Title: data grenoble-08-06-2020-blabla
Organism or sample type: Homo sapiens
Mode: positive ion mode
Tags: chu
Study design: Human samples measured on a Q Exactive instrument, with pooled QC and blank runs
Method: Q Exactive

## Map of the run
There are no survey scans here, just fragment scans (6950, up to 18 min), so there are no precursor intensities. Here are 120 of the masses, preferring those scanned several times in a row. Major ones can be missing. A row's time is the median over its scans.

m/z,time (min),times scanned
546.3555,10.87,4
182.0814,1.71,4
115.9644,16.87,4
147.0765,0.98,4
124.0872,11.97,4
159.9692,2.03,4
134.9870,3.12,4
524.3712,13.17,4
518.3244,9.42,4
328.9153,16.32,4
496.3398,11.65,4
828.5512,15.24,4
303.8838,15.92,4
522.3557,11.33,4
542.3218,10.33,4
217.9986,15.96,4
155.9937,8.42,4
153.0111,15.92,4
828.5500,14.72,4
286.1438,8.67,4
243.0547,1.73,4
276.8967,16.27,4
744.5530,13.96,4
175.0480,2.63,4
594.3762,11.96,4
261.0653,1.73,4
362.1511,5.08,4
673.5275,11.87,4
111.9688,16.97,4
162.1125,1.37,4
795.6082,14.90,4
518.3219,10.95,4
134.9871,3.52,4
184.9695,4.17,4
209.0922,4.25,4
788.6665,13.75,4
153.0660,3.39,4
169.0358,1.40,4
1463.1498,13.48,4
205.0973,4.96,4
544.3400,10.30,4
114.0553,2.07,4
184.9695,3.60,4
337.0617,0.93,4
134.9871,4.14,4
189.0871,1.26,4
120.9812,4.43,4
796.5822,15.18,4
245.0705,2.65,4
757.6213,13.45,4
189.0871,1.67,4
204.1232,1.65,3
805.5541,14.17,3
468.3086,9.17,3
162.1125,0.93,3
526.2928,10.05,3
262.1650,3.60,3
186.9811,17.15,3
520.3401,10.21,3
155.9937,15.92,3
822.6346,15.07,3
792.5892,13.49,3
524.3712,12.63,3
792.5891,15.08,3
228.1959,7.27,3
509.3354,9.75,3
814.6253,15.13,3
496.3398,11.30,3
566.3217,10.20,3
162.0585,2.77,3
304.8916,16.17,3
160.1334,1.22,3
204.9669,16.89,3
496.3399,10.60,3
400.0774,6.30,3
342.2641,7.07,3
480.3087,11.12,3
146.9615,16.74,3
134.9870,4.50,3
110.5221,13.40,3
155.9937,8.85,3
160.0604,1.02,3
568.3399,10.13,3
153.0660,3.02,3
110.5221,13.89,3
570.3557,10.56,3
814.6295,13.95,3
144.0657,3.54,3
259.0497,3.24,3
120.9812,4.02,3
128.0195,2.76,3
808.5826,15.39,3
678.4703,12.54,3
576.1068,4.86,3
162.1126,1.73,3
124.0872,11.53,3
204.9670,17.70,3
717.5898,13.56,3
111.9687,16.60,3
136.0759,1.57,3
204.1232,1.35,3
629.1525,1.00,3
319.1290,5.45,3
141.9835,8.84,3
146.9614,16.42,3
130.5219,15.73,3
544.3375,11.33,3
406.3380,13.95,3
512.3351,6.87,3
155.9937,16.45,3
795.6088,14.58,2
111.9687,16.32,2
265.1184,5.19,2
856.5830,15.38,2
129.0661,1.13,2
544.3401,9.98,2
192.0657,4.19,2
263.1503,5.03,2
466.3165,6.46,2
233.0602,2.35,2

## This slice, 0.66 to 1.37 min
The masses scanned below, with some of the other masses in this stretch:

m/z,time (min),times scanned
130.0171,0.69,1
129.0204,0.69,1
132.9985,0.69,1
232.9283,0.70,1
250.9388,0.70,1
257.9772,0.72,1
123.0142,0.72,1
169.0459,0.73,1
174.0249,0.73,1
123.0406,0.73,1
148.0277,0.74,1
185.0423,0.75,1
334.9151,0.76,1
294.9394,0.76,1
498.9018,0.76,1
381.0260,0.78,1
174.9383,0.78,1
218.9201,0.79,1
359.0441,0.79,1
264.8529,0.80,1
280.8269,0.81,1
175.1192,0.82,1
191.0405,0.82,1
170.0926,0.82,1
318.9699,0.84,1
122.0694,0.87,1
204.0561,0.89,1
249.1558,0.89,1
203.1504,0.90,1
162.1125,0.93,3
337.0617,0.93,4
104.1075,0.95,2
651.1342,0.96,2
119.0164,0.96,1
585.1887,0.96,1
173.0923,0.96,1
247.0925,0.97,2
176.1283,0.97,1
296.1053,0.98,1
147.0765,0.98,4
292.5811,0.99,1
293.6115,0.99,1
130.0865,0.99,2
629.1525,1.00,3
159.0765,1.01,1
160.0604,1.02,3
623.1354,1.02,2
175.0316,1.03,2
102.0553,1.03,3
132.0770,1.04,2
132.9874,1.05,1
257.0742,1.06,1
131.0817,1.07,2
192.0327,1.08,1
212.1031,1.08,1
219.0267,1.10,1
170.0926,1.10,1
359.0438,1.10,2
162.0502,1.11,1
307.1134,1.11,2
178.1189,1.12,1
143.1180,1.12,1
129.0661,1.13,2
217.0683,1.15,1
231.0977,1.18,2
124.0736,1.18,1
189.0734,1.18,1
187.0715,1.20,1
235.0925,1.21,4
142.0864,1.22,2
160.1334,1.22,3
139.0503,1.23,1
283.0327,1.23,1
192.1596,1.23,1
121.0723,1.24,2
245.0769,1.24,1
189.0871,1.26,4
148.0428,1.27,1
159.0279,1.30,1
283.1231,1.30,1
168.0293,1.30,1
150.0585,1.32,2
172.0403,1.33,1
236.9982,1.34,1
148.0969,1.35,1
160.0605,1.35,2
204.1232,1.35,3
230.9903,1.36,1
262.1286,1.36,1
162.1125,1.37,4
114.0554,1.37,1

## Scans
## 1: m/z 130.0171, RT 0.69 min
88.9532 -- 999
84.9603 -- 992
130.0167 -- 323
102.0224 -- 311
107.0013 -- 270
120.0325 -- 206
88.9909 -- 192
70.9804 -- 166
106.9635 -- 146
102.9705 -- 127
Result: Likely inorganic or metal-containing ion.

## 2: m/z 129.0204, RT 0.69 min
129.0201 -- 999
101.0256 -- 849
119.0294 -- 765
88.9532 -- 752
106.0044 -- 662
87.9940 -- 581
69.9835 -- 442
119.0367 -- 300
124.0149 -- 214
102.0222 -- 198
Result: Losses from the precursor: CO to 101.0256.

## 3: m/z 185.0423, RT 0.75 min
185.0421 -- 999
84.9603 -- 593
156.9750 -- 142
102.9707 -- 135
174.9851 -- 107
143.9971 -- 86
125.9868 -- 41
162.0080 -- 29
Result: Best ion formula, uncertain: C6H10NaO5+. This ion alone may not settle the call.

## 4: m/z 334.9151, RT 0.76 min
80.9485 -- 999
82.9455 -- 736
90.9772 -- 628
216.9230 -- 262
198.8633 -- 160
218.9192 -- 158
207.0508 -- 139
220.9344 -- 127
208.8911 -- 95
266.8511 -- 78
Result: Likely inorganic or metal-containing ion.

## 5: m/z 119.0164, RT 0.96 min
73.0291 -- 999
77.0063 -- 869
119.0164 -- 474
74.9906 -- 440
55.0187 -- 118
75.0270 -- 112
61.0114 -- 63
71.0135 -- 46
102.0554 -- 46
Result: Ranked ion formulas (unconfirmed): C4H7O2S+, score 0.55. Assuming C4H7O2S+: assigned product ions: 77.0063 C2H5OS+, 75.0270 C3H7S+, 74.9906 C2H3OS+, 73.0291 C3H5O2+, 71.0135 C3H3O2+, 61.0114 C2H5S+, 55.0187 C3H3O+. Losses from the precursor: C2H2O to 77.0063, CO2 to 75.0270.

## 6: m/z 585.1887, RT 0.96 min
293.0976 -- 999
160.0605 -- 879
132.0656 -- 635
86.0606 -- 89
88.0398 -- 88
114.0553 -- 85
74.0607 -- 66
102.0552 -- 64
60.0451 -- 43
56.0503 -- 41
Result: Composition C20H33N4O16+; not identified further. Likely class: Carboxylic acids and derivatives.
Peaks:
  m/z 56.0503 C3H6N+
  m/z 60.0451 C2H6NO+
  m/z 74.0607 C3H8NO+
  m/z 86.0606 C4H8NO+
  m/z 88.0398 C3H6NO2+
  m/z 102.0552 C4H8NO2+
  m/z 114.0553 C5H8NO2+
  m/z 132.0656 C5H10NO3+
  m/z 160.0605 C6H10NO4+

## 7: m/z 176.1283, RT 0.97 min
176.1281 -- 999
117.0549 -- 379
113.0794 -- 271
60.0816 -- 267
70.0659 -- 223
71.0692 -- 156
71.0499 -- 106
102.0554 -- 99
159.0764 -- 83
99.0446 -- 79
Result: C8H18NO3+; most likely C8H17NO3 as [M+H]+. No structure assigned.
Peaks:
  m/z 60.0816 C3H10N+
  m/z 70.0659 C4H8N+
  m/z 71.0499 C4H7O+
  m/z 99.0446 C5H7O2+
  m/z 102.0554 C4H8NO2+ (C4H10O lost)
  m/z 117.0549 C5H9O3+ (C3H9N lost)
  m/z 176.1281 precursor

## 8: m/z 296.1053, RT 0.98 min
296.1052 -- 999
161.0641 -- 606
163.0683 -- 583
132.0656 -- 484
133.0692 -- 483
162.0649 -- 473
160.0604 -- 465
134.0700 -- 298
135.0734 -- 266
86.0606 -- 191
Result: Fragments with one fitting formula: 132.0656 C5H10NO3+, 86.0606 C4H8NO+.

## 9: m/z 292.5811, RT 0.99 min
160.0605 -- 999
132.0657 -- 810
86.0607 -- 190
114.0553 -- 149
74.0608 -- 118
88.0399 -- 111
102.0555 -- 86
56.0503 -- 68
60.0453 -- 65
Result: Fragments with one fitting formula: 88.0399 C3H6NO2+, 86.0607 C4H8NO+, 74.0608 C3H8NO+.

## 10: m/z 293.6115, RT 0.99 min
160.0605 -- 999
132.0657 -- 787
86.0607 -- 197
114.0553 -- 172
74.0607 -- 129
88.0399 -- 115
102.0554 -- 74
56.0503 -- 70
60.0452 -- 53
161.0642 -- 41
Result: Fragments with one fitting formula: 88.0399 C3H6NO2+, 86.0607 C4H8NO+, 74.0607 C3H8NO+.

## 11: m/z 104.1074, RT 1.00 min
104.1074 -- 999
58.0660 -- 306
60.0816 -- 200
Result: Tentatively Choline, C[N+](C)(C)CCO or a related isomer (C5H14NO, [M]+). Likely class: Organonitrogen compounds.
Peaks:
  m/z 58.0660 C3H8N+ (C2H6O lost)
  m/z 60.0816 C3H10N+ (C2H4O lost)
  m/z 104.1074 precursor
Possible structures for C5H14NO [M]+ (probability):
  Choline, C[N+](C)(C)CCO 0.46
  something else 0.54

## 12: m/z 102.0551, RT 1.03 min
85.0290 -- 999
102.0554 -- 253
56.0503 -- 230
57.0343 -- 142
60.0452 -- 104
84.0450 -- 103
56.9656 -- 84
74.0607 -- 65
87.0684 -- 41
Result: C4H8NO2+; most likely C4H7NO2 as [M+H]+. No structure assigned.
Peaks:
  m/z 56.0503 C3H6N+ (CH2O2 lost)
  m/z 57.0343 C3H5O+ (CH3NO lost)
  m/z 60.0452 C2H6NO+ (C2H2O lost)
  m/z 74.0607 C3H8NO+ (CO lost)
  m/z 84.0450 C4H6NO+ (H2O lost)
  m/z 85.0290 C4H5O2+ (NH3 lost)
  m/z 102.0554 precursor
Possible structures for C4H7NO2 [M+H]+ (probability):
  Acetoacetamide, CC(=O)CC(N)=O 0.13
  something else 0.87

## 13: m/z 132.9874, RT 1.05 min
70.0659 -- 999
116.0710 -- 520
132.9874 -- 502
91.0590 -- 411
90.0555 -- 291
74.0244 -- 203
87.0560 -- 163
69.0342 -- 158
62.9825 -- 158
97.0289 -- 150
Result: Unassigned.

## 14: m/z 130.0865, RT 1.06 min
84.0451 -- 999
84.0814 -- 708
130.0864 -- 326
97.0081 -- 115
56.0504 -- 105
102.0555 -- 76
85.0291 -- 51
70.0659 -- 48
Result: [M+H]+ of C6H11NO2; best candidate, uncertain: Pipecolic acid, O=C(O)C1CCCCN1. Likely class: Carboxylic acids and derivatives.
Peaks:
  m/z 56.0504 C3H6N+ (C3H6O2 lost)
  m/z 70.0659 C4H8N+ (C2H4O2 lost)
  m/z 84.0451 C4H6NO+ (C2H6O lost)
  m/z 84.0814 C5H10N+ (CH2O2 lost)
  m/z 85.0291 C4H5O2+ (C2H7N lost)
  m/z 102.0555 C4H8NO2+ (C2H4 lost)
  m/z 130.0864 precursor
Possible structures for C6H11NO2 [M+H]+ (probability):
  Pipecolic acid, O=C(O)C1CCCCN1 0.68
  something else 0.32

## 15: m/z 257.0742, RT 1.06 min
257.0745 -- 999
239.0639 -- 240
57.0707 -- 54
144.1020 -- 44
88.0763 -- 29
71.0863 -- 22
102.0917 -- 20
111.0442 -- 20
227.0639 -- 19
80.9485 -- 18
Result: Best ion formula, uncertain: C8H14N2NaO6+.
Peaks:
  m/z 57.0707 C4H9+
  m/z 71.0863 C5H11+
  m/z 88.0763 C4H10NO+
  m/z 102.0917 C5H12NO+
  m/z 111.0442 C6H7O2+
  m/z 144.1020 C7H14NO2+
  m/z 227.0639 C7H12N2NaO5+ (CH2O lost)
  m/z 239.0639 C8H12N2NaO5+ (H2O lost)
  m/z 257.0745 precursor

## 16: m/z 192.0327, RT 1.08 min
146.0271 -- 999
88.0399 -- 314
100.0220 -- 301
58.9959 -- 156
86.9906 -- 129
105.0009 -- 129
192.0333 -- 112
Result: [M+H]+ of C6H9NO4S; best candidate, uncertain: 2-methyl-1,3-thiazolidine-2,4-dicarboxylic acid, CC1(C(=O)O)NC(C(=O)O)CS1. Likely class: Carboxylic acids and derivatives.
Peaks:
  m/z 58.9959 C2H3S+
  m/z 86.9906 C3H3OS+
  m/z 88.0399 C3H6NO2+
  m/z 100.0220 C4H6NS+ (C2H4O4 lost)
  m/z 105.0009 C3H5O2S+ (C3H5NO2 lost)
  m/z 146.0271 C5H8NO2S+ (CH2O2 lost)
  m/z 192.0333 precursor
Possible structures for C6H9NO4S [M+H]+ (probability):
  2-methyl-1,3-thiazolidine-2,4-dicarboxylic acid, CC1(C(=O)O)NC(C(=O)O)CS1 0.50
  2-(carboxymethyl)-1,3-thiazolidine-4-carboxylic acid, O=C(O)CC1NC(C(=O)O)CS1 0.08
  2-methyl-1,3-thiazolidine-2,5-dicarboxylic acid, CC1(C(=O)O)NCC(C(=O)O)S1 0.05
  thiomorpholine-3,5-dicarboxylic acid, O=C(O)C1CSCC(C(=O)O)N1 0.04
  something else 0.33

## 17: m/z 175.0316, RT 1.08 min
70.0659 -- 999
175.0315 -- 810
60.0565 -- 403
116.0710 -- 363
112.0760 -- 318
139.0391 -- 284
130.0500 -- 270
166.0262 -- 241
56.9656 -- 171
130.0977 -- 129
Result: Fragments with one fitting formula: 130.0500 C5H8NO3+.

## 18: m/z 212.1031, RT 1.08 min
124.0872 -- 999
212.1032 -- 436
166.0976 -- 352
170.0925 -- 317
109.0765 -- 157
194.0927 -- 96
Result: [M+H]+ of C9H13N3O3; best candidate, uncertain: N-Acetyl-1-methyl-histidine, CC(=O)NC(Cc1cn(C)cn1)C(=O)O. Likely class: Carboxylic acids and derivatives.
Peaks:
  m/z 109.0765 C6H9N2+
  m/z 124.0872 C6H10N3+ (C3H4O3 lost)
  m/z 166.0976 C8H12N3O+ (CH2O2 lost)
  m/z 170.0925 C7H12N3O2+ (C2H2O lost)
  m/z 194.0927 C9H12N3O2+ (H2O lost)
  m/z 212.1032 precursor
Possible structures for C9H13N3O3 [M+H]+ (probability):
  N-Acetyl-1-methyl-histidine, CC(=O)NC(Cc1cn(C)cn1)C(=O)O 0.52
  N-Acetyl-3-methylhistidine, CC(=O)NC(Cc1cncn1C)C(=O)O 0.05
  something else 0.43

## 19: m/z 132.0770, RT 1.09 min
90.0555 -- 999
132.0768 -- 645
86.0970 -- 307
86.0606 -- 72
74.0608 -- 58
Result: [M+H]+ of C4H9N3O2, probably Creatine, CN(CC(=O)O)C(=N)N. Likely class: Carboxylic acids and derivatives.
Peaks:
  m/z 74.0608 C3H8NO+ (CH2N2O lost)
  m/z 90.0555 C3H8NO2+ (CH2N2 lost)
  m/z 132.0768 precursor
Possible structures for C4H9N3O2 [M+H]+ (probability):
  Creatine, CN(CC(=O)O)C(=N)N 0.88
  something else 0.12

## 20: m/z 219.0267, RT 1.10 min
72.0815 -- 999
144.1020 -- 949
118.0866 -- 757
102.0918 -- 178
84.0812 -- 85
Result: Unknown.

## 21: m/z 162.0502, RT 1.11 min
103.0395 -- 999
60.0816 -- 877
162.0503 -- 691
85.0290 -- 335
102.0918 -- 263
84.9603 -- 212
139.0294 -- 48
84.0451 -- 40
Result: Unassigned.

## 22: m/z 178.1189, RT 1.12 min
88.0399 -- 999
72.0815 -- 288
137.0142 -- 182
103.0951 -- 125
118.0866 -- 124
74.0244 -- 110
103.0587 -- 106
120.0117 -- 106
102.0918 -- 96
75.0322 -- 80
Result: Best ion formula, uncertain: C6H16N3O3+.
Peaks:
  m/z 72.0815 C4H10N+
  m/z 74.0244 C2H4NO2+
  m/z 88.0399 C3H6NO2+ (C3H10N2O lost)
  m/z 102.0918 C5H12NO+ (CH4N2O2 lost)
  m/z 118.0866 C5H12NO2+ (CH4N2O lost)

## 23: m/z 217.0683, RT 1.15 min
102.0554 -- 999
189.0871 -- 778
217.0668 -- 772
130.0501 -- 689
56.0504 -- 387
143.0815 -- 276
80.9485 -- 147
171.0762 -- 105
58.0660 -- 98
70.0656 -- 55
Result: Fragments with one fitting formula: 70.0656 C4H8N+.

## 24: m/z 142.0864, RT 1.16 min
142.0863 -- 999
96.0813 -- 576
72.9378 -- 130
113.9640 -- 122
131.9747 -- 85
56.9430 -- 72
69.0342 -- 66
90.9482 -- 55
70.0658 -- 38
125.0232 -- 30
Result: Composition C7H12NO2+; not identified further. This scan alone may not settle the call.
Peaks:
  m/z 69.0342 C4H5O+ (C3H7NO lost)
  m/z 70.0658 C4H8N+ (C3H4O2 lost)
  m/z 96.0813 C6H10N+ (CH2O2 lost)
  m/z 142.0863 precursor

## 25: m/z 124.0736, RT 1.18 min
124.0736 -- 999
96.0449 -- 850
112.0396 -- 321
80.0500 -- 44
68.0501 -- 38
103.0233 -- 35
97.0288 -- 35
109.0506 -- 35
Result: Fragments with one fitting formula: 80.0500 C5H6N+.

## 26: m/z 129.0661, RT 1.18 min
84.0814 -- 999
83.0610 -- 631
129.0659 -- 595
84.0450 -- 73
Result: Composition C5H9N2O2+; not identified further.

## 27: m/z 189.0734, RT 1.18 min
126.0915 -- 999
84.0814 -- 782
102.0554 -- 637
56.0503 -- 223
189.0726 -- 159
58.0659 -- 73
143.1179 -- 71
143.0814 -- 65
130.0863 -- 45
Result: Fragments with one fitting formula: 84.0814 C5H10N+. Commonly read as 84.0814 (lysine or pipecolate immonium), though other structures fit.

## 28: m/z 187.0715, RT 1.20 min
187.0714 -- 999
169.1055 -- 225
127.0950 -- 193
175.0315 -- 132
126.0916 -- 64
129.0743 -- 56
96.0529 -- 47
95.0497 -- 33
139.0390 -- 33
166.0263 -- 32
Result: Composition C7H11N2O4+; not identified further. This scan alone may not settle the call.

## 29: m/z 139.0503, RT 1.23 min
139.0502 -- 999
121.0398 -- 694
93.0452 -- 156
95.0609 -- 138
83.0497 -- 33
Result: [M+H]+ of C6H6N2O2, probably Urocanic acid, O=C(O)C=Cc1cnc[nH]1. Likely class: Azoles.
Peaks:
  m/z 83.0497 C5H7O+ (CN2O lost)
  m/z 93.0452 C5H5N2+ (CH2O2 lost)
  m/z 95.0609 C5H7N2+ (CO2 lost)
  m/z 121.0398 C6H5N2O+ (H2O lost)
  m/z 139.0502 precursor
Possible structures for C6H6N2O2 [M+H]+ (probability):
  Urocanic acid, O=C(O)C=Cc1cnc[nH]1 0.80
  something else 0.20

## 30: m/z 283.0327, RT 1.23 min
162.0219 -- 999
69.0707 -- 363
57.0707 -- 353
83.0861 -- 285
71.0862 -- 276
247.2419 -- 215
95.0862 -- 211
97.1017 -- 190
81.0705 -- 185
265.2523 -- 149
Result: Composition C9H12KN2O6+; not identified further. This ion alone may not settle the call.

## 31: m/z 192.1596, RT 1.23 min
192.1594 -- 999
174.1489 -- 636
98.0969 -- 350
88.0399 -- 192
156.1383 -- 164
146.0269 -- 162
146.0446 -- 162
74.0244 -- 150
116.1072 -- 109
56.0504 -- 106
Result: [M+H]+ of C9H21NO3, probably Triisopropanolamine, CC(O)CN(CC(C)O)CC(C)O. Likely class: Organonitrogen compounds.
Peaks:
  m/z 56.0504 C3H6N+
  m/z 74.0244 C2H4NO2+
  m/z 88.0399 C3H6NO2+
  m/z 98.0969 C6H12N+
  m/z 116.1072 C6H14NO+ (C3H8O2 lost)
  m/z 156.1383 C9H18NO+ (2 H2O lost)
  m/z 174.1489 C9H20NO2+ (H2O lost)
  m/z 192.1594 precursor
Possible structures for C9H21NO3 [M+H]+ (probability):
  Triisopropanolamine, CC(O)CN(CC(C)O)CC(C)O 0.75
  something else 0.25

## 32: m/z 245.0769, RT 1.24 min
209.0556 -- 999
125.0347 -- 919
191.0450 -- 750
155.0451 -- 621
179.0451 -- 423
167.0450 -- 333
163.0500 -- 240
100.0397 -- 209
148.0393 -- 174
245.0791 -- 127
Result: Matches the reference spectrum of Pseudouridine. Formula C9H12N2O6, ion [M+H]+, structure OCC1OC(c2cnc(O)nc2O)C(O)C1O. No standard was run, so an isomer is possible. Compound class: Nucleoside and nucleotide analogues.
Peaks:
  m/z 100.0397 C4H6NO2+
  m/z 125.0347 C5H5N2O2+
  m/z 148.0393 C8H6NO2+
  m/z 155.0451 C6H7N2O3+ (C3H6O3 lost)
  m/z 163.0500 C8H7N2O2+
  m/z 167.0450 C7H7N2O3+ (C2H6O3 lost)
  m/z 179.0451 C8H7N2O3+
  m/z 191.0450 C9H7N2O3+ (3 H2O lost)
  m/z 209.0556 C9H9N2O4+ (2 H2O lost)
  m/z 245.0791 precursor

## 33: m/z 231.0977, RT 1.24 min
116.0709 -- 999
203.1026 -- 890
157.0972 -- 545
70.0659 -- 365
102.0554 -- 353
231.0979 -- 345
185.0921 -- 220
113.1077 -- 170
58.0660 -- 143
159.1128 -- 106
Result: C9H15N2O5+; most likely C9H14N2O5 as [M+H]+. No structure assigned. Likely class: Carboxylic acids and derivatives.
Peaks:
  m/z 58.0660 C3H8N+
  m/z 70.0659 C4H8N+
  m/z 102.0554 C4H8NO2+
  m/z 113.1077 C6H13N2+
  m/z 116.0709 C5H10NO2+
  m/z 157.0972 C7H13N2O2+ (C2H2O3 lost)
  m/z 159.1128 C7H15N2O2+ (C2O3 lost)
  m/z 185.0921 C8H13N2O3+ (CH2O2 lost)
  m/z 203.1026 C8H15N2O4+ (CO lost)
  m/z 231.0979 precursor

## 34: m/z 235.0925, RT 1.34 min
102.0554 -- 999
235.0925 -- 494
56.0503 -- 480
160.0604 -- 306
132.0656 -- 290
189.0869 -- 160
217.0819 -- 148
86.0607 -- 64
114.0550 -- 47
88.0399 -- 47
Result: [M+H]+ of C8H14N2O6, probably Ethylenediaminetriacetic acid, O=C(O)CNCCN(CC(=O)O)CC(=O)O. Likely class: Carboxylic acids and derivatives.
Peaks:
  m/z 56.0503 C3H6N+
  m/z 86.0607 C4H8NO+
  m/z 88.0399 C3H6NO2+
  m/z 102.0554 C4H8NO2+ (piece *CCNCC(=O)O)
  m/z 114.0550 C5H8NO2+
  m/z 132.0656 C5H10NO3+
  m/z 160.0604 C6H10NO4+ (piece *CCN(CC(=O)O)CC(=O)O)
  m/z 189.0869 C7H13N2O4+ (CH2O2 lost)
  m/z 217.0819 C8H13N2O5+ (H2O lost)
  m/z 235.0925 precursor
Possible structures for C8H14N2O6 [M+H]+ (probability):
  Ethylenediaminetriacetic acid, O=C(O)CNCCN(CC(=O)O)CC(=O)O 0.71
  something else 0.29

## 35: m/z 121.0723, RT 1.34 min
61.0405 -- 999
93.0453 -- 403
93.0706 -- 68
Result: Best ion formula, uncertain: C2H9N4O2+.

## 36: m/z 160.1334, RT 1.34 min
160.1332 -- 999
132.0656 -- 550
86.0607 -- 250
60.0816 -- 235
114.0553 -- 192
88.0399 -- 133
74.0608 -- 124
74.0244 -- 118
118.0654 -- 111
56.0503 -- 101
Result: Composition C8H18NO2+; not identified further.
Peaks:
  m/z 56.0503 C3H6N+
  m/z 60.0816 C3H10N+
  m/z 74.0244 C2H4NO2+ (C6H14 lost)
  m/z 74.0608 C3H8NO+ (C5H10O lost)
  m/z 86.0607 C4H8NO+ (C4H10O lost)
  m/z 88.0399 C3H6NO2+ (C5H12 lost)
  m/z 160.1332 precursor

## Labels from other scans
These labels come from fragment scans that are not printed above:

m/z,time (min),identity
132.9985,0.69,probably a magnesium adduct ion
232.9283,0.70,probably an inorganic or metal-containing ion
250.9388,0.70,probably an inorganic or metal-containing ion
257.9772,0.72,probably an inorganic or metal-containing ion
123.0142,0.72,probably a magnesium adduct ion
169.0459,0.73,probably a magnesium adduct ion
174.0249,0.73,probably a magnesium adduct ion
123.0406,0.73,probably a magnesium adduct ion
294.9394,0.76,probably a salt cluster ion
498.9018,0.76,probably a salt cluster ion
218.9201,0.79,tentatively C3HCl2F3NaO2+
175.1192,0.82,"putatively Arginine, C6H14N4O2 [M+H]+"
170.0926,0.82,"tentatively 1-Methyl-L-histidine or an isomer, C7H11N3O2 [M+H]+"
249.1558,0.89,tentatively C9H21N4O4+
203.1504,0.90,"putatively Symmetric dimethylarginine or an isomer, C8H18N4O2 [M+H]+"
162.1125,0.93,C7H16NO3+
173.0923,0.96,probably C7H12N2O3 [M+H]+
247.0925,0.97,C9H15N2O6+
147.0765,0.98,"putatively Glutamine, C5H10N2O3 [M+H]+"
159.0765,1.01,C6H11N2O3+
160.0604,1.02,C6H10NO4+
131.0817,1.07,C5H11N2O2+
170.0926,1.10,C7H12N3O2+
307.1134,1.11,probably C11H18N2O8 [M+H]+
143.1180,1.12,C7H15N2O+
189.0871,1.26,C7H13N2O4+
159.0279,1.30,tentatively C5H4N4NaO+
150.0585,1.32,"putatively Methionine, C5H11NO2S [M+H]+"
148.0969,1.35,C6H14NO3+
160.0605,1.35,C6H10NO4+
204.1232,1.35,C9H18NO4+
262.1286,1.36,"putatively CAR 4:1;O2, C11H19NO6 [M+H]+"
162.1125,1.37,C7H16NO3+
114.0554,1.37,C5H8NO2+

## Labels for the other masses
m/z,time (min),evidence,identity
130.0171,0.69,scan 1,probably an inorganic or metal-containing ion
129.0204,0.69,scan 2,unlabelled
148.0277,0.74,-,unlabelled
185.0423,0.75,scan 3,tentatively C6H10NaO5+
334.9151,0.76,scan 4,probably an inorganic or metal-containing ion
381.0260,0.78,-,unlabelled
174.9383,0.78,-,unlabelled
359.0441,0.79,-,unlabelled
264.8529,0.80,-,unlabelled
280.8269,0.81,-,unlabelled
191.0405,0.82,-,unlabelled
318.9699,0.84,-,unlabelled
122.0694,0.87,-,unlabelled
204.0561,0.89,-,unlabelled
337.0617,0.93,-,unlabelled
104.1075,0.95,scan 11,"tentatively Choline or an isomer, C5H14NO [M]+"
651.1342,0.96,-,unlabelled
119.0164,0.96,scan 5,unlabelled
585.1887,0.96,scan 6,C20H33N4O16+
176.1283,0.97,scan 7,probably C8H17NO3 [M+H]+
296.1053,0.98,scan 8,unlabelled
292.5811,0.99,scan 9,unlabelled
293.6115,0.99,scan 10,unlabelled
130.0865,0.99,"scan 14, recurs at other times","tentatively Pipecolic acid, C6H11NO2 [M+H]+ (perhaps background, or a peak's tail)"
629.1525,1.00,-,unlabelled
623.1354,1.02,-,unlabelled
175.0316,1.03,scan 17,unlabelled
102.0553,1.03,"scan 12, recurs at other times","probably C4H7NO2 [M+H]+ (perhaps background, or a peak's tail)"
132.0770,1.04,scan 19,"likely Creatine, C4H9N3O2 [M+H]+"
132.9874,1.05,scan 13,unlabelled
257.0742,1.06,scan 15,tentatively C8H14N2NaO6+
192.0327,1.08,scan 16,"tentatively 2-methyl-1,3-thiazolidine-2,4-dicarboxylic acid, C6H9NO4S [M+H]+"
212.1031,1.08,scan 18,"tentatively N-Acetyl-1-methyl-histidine, C9H13N3O3 [M+H]+"
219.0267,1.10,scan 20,unlabelled
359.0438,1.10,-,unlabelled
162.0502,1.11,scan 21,unlabelled
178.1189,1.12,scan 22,tentatively C6H16N3O3+
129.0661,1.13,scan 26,probably C5H9N2O2+
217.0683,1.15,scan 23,unlabelled
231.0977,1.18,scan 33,probably C9H14N2O5 [M+H]+
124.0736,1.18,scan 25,unlabelled
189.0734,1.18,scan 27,unlabelled
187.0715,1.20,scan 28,probably C7H11N2O4+
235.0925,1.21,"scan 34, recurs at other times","likely Ethylenediaminetriacetic acid, C8H14N2O6 [M+H]+ (perhaps background, or a peak's tail)"
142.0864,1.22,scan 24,probably C7H12NO2+
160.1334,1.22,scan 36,C8H18NO2+
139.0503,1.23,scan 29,"likely Urocanic acid, C6H6N2O2 [M+H]+"
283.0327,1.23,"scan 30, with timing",probably [M+K]+ of the molecule that gives 245.0769 (putatively Pseudouridine)
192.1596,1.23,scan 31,"likely Triisopropanolamine, C9H21NO3 [M+H]+, usually a lab contaminant"
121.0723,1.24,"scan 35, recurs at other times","tentatively C2H9N4O2+ (perhaps background, or a peak's tail)"
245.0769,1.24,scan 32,"putatively Pseudouridine, C9H12N2O6 [M+H]+"
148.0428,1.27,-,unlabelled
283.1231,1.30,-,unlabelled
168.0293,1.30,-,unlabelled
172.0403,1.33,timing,probably [M+Na]+ of the molecule that gives 150.0585 (putatively Methionine)
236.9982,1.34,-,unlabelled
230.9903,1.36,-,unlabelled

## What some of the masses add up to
- At 1.24 min, 2 masses probably come from one molecule, putatively Pseudouridine (C9H12N2O6): 245.0769 [M+H]+ and 283.0327 [M+K]+.
- At 1.32 min, 2 masses probably come from one molecule, putatively Methionine (C5H11NO2S): 150.0585 [M+H]+ and 172.0403 [M+Na]+.